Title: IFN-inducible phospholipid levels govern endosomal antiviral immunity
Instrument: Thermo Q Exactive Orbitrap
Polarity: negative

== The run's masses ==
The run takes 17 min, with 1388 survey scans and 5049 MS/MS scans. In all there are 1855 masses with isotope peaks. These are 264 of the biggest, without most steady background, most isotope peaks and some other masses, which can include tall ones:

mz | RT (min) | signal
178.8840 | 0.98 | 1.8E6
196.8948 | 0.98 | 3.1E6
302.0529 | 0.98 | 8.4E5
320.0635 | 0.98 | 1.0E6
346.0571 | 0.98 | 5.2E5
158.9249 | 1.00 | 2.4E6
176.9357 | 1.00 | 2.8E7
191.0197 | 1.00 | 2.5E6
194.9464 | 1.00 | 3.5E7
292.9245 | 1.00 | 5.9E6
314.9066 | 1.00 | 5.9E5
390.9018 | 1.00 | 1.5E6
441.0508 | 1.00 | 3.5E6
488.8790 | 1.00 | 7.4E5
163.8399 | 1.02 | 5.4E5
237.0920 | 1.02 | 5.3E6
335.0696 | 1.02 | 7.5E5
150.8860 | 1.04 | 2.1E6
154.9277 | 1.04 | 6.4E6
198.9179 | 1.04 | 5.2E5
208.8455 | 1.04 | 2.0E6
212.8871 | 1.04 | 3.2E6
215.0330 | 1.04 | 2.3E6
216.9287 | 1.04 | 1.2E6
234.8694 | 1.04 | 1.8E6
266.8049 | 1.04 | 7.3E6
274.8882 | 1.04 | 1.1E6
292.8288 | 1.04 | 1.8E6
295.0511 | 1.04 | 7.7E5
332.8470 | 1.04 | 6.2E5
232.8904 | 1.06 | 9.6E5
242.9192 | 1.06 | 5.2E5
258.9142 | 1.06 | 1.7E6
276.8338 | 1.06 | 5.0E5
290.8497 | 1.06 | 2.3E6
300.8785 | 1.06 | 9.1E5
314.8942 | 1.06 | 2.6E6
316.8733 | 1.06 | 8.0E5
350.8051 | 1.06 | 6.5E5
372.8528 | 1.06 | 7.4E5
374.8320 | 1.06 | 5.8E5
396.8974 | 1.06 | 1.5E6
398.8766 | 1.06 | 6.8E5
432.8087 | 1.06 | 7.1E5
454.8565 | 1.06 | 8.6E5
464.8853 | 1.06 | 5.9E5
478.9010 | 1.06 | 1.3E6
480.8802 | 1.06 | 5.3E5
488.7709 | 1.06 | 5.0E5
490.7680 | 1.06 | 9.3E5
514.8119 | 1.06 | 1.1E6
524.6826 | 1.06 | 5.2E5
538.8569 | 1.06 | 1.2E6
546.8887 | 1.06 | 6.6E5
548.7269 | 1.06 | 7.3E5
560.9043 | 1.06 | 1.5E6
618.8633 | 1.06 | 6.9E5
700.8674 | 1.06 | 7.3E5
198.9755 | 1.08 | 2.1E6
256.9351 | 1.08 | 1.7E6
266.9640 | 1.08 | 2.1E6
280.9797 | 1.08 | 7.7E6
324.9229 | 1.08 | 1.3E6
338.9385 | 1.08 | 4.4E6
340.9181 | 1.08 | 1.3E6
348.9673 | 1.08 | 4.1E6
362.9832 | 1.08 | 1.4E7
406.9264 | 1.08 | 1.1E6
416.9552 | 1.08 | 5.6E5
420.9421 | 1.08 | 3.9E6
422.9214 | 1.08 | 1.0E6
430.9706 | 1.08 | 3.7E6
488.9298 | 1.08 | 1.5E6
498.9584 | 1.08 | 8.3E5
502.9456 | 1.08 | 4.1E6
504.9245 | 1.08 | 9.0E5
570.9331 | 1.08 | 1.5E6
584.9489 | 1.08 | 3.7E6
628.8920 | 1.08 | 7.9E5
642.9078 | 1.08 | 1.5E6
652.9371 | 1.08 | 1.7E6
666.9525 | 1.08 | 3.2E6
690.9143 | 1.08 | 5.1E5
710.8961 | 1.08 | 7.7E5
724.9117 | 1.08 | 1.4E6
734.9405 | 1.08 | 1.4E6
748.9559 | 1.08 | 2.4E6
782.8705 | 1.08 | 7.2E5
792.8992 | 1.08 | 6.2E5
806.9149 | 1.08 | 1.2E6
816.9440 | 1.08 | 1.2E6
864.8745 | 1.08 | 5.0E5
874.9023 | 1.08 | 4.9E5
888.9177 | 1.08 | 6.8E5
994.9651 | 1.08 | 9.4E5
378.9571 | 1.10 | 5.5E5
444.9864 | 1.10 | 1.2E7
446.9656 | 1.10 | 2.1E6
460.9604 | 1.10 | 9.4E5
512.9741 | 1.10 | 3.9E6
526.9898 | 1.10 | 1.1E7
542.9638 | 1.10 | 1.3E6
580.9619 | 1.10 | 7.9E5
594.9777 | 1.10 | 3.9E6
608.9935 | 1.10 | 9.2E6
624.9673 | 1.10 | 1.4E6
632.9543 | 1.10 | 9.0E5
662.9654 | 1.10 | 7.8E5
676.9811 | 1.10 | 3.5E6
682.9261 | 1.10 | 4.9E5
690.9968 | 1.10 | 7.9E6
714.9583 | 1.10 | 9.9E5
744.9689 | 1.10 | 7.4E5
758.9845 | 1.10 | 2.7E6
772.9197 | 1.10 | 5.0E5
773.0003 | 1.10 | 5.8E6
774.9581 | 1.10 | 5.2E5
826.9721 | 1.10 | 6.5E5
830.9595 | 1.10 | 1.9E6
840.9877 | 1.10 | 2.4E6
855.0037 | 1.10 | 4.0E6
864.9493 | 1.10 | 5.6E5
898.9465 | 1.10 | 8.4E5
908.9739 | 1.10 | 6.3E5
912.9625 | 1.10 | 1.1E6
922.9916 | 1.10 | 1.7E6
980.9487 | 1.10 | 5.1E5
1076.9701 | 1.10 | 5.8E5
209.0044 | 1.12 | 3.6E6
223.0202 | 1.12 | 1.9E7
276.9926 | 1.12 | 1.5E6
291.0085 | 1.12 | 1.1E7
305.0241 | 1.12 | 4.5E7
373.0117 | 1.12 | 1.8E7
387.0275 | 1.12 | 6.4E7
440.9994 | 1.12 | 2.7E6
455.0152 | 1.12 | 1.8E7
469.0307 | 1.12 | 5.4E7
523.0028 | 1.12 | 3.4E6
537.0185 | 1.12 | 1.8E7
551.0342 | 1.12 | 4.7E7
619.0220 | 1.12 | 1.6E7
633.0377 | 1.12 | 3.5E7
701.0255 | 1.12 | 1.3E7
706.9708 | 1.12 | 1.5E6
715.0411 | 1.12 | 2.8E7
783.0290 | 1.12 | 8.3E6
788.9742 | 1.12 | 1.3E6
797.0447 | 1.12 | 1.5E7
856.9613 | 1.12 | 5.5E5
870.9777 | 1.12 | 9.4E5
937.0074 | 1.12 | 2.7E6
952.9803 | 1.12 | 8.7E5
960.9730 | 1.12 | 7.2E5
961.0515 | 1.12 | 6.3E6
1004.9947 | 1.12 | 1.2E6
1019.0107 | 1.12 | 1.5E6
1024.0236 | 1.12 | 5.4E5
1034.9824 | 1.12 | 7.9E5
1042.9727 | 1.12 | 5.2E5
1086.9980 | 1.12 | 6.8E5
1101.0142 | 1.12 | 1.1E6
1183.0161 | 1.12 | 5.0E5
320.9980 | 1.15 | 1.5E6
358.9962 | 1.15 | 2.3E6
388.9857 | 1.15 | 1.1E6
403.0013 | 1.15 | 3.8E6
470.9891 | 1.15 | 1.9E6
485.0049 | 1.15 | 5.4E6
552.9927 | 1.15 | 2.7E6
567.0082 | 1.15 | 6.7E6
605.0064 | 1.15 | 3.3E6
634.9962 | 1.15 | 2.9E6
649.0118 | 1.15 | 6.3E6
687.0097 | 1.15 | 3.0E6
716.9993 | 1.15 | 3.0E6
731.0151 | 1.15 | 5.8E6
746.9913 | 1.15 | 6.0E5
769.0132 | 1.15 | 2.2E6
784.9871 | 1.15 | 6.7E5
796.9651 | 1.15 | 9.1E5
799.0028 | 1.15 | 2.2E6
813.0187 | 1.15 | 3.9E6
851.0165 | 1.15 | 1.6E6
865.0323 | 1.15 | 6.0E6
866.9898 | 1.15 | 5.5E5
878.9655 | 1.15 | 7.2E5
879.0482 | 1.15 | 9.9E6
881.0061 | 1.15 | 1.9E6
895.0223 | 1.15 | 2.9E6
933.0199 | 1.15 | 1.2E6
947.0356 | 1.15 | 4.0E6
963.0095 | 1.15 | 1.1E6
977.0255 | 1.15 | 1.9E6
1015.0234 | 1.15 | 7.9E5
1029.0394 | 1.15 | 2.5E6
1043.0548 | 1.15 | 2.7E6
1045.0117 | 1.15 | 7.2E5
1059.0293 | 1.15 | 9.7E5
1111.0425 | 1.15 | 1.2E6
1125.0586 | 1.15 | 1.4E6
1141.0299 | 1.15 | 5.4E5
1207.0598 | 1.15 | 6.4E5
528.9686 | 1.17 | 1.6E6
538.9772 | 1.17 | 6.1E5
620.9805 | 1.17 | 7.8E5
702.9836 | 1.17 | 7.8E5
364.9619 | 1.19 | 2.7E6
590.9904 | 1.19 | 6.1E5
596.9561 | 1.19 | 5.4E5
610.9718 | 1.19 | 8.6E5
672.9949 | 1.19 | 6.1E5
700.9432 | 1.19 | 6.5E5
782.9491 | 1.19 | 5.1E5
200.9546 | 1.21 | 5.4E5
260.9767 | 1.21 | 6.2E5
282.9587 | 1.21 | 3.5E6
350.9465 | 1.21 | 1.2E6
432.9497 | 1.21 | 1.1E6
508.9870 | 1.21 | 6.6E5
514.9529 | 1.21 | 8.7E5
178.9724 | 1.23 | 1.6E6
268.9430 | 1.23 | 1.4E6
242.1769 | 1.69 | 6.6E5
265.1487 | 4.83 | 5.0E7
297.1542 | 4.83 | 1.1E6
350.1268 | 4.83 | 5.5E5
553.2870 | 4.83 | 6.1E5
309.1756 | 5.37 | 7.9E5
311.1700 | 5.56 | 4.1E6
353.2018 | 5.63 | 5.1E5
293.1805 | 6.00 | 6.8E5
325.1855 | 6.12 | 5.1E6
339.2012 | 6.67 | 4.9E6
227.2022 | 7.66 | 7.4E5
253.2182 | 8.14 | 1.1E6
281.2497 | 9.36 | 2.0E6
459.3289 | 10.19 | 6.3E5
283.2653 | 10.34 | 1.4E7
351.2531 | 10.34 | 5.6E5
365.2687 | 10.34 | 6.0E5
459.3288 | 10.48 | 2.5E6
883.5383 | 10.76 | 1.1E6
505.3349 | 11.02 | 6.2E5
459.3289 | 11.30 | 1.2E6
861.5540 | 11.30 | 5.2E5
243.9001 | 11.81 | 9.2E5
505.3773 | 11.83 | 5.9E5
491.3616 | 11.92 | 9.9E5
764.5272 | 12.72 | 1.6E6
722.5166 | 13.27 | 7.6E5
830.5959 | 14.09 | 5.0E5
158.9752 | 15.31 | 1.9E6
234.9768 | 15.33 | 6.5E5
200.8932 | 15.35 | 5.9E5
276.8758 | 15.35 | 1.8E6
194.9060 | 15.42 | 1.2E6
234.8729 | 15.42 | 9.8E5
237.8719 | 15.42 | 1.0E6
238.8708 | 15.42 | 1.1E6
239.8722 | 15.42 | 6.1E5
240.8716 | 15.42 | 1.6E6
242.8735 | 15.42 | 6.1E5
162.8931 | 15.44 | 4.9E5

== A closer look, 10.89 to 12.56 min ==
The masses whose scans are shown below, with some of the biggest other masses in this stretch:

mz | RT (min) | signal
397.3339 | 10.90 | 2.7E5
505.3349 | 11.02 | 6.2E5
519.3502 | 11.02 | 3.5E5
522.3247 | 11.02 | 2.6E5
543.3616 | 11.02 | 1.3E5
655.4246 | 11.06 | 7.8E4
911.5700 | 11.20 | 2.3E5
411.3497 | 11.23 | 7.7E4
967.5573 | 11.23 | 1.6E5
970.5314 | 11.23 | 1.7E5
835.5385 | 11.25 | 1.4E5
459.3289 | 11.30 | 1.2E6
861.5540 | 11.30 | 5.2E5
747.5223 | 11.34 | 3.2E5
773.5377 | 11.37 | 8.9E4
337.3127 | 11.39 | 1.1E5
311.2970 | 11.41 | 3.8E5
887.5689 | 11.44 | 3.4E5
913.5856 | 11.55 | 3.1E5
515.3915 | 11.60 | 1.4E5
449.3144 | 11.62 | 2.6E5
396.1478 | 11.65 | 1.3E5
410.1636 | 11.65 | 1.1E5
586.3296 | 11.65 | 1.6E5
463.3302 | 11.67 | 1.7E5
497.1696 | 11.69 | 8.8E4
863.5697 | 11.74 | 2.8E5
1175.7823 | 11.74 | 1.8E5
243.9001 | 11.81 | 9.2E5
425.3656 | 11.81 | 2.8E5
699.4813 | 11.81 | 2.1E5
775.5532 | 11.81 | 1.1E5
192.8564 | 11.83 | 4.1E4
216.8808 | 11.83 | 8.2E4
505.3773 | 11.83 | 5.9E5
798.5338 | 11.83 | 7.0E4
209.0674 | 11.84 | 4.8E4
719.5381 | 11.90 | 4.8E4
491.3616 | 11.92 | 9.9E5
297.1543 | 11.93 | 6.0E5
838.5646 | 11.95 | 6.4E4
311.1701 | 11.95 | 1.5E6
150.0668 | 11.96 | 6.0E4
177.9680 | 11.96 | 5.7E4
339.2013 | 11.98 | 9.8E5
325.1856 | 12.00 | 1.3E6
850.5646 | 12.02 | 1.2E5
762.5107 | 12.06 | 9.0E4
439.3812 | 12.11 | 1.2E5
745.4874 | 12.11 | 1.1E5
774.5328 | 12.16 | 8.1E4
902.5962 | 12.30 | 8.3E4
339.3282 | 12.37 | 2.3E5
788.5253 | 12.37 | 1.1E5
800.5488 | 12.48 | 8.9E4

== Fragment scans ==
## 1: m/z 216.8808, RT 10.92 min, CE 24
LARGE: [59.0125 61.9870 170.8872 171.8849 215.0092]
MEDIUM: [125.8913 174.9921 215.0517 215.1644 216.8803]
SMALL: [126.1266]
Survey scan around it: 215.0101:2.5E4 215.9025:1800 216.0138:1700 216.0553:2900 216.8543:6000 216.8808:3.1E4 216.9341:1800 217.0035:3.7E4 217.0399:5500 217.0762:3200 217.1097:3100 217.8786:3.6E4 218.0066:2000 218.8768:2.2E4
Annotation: Likely inorganic or metal-containing ion. Estimated probability 0.80. The spectrum may be mixed.

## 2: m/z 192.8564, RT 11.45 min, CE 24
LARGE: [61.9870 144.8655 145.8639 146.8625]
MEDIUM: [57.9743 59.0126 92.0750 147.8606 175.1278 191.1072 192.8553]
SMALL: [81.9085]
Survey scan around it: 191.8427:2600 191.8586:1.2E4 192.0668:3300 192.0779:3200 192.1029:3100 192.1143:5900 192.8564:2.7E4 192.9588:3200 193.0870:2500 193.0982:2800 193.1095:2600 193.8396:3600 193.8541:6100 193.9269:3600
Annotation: Likely inorganic or metal-containing ion. Estimated probability 0.80. The spectrum may be mixed.

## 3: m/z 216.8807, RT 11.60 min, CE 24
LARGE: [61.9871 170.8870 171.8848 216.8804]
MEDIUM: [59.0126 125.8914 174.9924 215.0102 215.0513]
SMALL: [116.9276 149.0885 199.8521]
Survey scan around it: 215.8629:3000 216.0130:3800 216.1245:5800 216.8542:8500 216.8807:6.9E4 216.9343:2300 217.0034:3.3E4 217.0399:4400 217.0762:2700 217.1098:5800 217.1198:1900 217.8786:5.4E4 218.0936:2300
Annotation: Likely inorganic or metal-containing ion. Estimated probability 0.80.

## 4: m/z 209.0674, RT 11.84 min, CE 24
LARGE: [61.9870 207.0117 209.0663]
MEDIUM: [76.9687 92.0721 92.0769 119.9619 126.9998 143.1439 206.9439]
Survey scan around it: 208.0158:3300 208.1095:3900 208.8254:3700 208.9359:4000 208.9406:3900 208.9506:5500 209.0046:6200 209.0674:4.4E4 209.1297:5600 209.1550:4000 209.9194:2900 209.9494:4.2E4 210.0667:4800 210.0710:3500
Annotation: No annotation.

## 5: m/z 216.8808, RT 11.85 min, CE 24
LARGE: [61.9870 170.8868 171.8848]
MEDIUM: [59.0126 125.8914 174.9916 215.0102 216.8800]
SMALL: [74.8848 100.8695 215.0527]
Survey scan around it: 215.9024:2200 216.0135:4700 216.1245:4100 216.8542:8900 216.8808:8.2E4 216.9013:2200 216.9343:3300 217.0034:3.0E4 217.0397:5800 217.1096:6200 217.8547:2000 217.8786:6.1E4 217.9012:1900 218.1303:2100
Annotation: Likely inorganic or metal-containing ion. Estimated probability 0.80.

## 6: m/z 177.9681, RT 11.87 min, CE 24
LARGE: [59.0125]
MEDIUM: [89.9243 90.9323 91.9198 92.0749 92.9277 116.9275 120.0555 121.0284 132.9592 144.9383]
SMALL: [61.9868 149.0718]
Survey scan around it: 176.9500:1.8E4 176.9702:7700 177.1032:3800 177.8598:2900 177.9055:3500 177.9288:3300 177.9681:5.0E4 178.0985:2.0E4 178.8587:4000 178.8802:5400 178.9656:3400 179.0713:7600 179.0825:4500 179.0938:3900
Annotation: Likely inorganic or metal-containing ion. Estimated probability 0.80.

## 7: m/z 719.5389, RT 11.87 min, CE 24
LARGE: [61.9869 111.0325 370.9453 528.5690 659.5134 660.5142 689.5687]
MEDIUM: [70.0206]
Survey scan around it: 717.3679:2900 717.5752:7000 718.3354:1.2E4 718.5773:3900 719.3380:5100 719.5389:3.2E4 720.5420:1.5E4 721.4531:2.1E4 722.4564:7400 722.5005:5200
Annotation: Composition C38H76N2O8P-; not identified further. This scan alone may not settle the call.

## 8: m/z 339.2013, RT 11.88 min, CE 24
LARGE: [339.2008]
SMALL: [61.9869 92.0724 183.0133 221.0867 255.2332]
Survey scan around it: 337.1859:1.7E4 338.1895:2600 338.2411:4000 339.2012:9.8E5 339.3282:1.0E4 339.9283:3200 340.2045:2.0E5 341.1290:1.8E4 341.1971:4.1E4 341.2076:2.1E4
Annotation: Ion formula probably C19H31O3S-.

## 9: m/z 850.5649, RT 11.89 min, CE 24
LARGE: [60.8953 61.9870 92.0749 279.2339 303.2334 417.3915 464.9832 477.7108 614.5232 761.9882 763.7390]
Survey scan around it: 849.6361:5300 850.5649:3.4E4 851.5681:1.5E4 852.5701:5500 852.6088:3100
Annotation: Ion formula probably C47H81NO10P-.

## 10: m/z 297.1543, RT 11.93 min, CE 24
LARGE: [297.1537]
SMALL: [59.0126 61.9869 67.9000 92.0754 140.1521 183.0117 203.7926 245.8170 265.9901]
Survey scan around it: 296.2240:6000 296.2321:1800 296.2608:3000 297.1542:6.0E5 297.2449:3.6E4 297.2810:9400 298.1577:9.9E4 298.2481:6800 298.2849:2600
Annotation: Composition C16H25O3S-; not identified further. This scan alone may not settle the call.

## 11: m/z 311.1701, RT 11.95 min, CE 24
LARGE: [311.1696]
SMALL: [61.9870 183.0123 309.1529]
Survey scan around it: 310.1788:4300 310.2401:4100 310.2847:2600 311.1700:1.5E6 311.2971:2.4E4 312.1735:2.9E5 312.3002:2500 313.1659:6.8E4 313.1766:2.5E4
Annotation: Ion formula probably C17H27O3S-. Estimated probability 0.68.
Fragment ions:
183.0123 C8H7O3S-
311.1696 C17H27O3S- precursor

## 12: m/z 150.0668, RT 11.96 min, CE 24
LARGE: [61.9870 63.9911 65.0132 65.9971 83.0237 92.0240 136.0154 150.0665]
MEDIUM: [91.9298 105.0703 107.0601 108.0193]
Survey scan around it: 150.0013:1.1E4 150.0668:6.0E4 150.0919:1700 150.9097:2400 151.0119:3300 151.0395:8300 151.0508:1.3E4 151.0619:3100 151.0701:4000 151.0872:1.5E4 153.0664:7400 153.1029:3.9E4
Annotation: Precursor loses C3H6 to 108.0193, HNCO to 107.0601.

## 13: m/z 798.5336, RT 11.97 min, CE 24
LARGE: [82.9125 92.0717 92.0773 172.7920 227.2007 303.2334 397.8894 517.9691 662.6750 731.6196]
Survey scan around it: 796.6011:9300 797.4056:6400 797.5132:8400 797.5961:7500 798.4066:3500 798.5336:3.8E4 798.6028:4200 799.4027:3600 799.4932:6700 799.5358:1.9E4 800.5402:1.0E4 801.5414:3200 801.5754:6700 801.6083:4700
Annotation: Probably PC 34:4, C42H76NO8P, as [M+HCOO]-.

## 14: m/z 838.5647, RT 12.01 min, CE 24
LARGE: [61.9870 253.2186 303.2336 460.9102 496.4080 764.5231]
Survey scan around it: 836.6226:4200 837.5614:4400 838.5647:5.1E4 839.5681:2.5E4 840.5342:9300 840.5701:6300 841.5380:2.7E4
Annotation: The fragments point to phosphatidylcholine: PC 16:1_20:4, C44H78NO8P, [M+CH3COO]-.
Fragment ions:
303.2336 C20H31O2-
764.5231 C43H75NO8P-

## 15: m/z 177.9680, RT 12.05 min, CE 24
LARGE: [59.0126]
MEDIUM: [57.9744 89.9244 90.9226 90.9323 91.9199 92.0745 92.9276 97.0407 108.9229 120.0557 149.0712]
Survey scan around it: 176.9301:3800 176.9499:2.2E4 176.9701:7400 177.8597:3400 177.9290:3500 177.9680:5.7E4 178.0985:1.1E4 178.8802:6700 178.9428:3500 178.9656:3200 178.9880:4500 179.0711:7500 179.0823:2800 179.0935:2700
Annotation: Likely inorganic or metal-containing ion. Estimated probability 0.80.

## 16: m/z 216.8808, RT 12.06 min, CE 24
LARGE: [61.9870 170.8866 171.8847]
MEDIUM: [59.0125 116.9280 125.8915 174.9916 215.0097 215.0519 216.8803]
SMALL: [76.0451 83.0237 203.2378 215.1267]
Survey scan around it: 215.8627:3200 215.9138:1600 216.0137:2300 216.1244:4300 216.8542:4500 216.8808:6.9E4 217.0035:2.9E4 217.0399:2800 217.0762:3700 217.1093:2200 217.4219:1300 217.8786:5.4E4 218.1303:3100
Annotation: Likely inorganic or metal-containing ion. Estimated probability 0.80.

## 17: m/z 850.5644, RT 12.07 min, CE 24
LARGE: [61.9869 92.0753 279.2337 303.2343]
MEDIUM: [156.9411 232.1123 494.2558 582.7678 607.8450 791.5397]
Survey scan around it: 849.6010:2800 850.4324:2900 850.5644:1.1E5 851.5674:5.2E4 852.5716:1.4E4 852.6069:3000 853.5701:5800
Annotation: Ion formula probably C47H81NO10P-. Estimated probability 0.81.
Fragment ions:
279.2337 C18H31O2-

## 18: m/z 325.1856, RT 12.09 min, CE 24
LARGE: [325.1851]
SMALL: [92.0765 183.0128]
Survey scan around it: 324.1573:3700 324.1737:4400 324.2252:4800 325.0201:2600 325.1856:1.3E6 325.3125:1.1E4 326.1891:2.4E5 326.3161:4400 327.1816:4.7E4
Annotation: C18H29O3S-; most likely C18H30O3S as [M-H]-. No structure assigned. Estimated probability 0.87. Class: Benzene and substituted derivatives. This scan alone may not settle the call.
Fragment ions:
183.0128 C8H7O3S-
325.1851 C18H29O3S- precursor
Structure candidates for C18H30O3S [M-H]-, most likely first:
Dodecylbenzenesulfonic acid, CCCCCCCCCCCCc1ccc(S(=O)(=O)O)cc1 21%
4-dodecan-3-ylbenzenesulfonic acid, CCCCCCCCCC(CC)c1ccc(S(=O)(=O)O)cc1 9%
2-dodecylbenzenesulfonic acid, CCCCCCCCCCCCc1ccccc1S(=O)(=O)O 9%
3-dodecylbenzenesulfonic acid, CCCCCCCCCCCCc1cccc(S(=O)(=O)O)c1 6%
4-dodecan-2-ylbenzenesulfonic acid, CCCCCCCCCCC(C)c1ccc(S(=O)(=O)O)cc1 5%
not listed 50%

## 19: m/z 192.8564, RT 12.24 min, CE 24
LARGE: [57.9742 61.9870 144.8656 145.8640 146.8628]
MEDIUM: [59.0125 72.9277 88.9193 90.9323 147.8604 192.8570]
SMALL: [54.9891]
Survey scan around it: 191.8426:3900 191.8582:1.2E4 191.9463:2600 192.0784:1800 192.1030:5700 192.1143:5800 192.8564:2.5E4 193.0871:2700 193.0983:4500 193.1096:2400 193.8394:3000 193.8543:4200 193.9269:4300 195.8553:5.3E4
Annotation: Likely inorganic or metal-containing ion. Estimated probability 0.80. The spectrum may be mixed.

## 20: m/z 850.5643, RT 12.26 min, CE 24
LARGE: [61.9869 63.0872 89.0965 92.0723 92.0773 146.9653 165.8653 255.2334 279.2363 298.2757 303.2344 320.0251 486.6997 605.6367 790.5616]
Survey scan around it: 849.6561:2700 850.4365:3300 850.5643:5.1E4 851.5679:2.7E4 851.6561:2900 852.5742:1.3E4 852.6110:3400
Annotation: Ion formula probably C47H81NO10P-.

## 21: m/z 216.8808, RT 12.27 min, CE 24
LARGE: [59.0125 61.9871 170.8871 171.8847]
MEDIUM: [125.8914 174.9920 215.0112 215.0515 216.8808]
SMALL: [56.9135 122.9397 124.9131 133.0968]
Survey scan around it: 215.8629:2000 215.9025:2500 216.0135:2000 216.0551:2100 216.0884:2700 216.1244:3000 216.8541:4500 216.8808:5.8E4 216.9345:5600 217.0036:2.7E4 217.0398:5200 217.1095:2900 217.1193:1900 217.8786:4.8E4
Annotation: Likely inorganic or metal-containing ion. Estimated probability 0.80.

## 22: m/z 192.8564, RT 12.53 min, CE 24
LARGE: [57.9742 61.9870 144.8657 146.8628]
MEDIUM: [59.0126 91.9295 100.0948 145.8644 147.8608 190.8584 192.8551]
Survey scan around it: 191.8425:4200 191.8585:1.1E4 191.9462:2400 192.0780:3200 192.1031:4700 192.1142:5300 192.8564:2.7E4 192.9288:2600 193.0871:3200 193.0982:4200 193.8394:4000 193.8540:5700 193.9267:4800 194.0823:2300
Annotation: Likely inorganic or metal-containing ion. Estimated probability 0.80.

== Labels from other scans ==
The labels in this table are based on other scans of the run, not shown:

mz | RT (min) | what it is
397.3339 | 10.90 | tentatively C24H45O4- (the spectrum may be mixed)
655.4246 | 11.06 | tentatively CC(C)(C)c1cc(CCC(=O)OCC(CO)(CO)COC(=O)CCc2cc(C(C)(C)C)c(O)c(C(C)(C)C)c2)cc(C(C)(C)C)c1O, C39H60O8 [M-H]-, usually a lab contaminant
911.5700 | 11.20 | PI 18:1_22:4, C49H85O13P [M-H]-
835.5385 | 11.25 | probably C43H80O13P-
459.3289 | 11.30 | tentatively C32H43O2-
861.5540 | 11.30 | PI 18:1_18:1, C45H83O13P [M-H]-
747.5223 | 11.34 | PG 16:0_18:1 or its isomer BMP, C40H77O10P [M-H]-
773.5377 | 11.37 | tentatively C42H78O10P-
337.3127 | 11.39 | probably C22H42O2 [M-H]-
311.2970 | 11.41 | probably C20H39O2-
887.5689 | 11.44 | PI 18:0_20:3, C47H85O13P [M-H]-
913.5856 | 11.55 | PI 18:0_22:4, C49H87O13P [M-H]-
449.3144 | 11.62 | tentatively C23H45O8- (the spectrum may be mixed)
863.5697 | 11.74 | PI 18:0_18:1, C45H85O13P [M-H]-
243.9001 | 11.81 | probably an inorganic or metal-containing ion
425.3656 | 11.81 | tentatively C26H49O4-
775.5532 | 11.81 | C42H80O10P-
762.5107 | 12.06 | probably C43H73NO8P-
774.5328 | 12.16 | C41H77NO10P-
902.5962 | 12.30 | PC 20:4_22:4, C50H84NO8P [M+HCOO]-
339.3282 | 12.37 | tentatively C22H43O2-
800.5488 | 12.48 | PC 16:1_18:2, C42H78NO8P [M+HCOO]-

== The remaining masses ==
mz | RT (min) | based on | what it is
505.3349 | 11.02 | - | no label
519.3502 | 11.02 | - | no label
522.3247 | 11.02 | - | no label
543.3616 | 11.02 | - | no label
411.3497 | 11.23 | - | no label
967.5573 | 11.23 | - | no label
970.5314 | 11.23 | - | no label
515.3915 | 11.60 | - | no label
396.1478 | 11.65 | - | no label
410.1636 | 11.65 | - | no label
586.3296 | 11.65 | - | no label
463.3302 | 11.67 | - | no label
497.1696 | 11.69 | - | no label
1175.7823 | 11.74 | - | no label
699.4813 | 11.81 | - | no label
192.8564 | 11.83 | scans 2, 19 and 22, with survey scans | probably an isotope peak of 190.8593
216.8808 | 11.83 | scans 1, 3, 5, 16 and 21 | probably an inorganic or metal-containing ion
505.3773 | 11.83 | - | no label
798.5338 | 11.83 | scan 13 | likely PC 34:4, C42H76NO8P [M+HCOO]-
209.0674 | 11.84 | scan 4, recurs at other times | no label (perhaps background, or a peak's tail)
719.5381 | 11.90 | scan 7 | probably C38H76N2O8P-
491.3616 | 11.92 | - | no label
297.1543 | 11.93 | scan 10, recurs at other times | probably C16H25O3S- (perhaps background, or a peak's tail)
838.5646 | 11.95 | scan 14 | PC 16:1_20:4, C44H78NO8P [M+CH3COO]-
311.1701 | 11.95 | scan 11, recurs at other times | tentatively C17H27O3S- (perhaps background, or a peak's tail)
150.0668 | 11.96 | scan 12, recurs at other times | no label (perhaps background, or a peak's tail)
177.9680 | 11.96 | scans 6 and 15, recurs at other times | probably an inorganic or metal-containing ion (perhaps background, or a peak's tail)
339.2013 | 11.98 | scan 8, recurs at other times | tentatively C19H31O3S- (perhaps background, or a peak's tail)
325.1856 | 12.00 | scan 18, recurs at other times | probably C18H30O3S [M-H]- (perhaps background, or a peak's tail)
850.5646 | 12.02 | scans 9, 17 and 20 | tentatively C47H81NO10P-
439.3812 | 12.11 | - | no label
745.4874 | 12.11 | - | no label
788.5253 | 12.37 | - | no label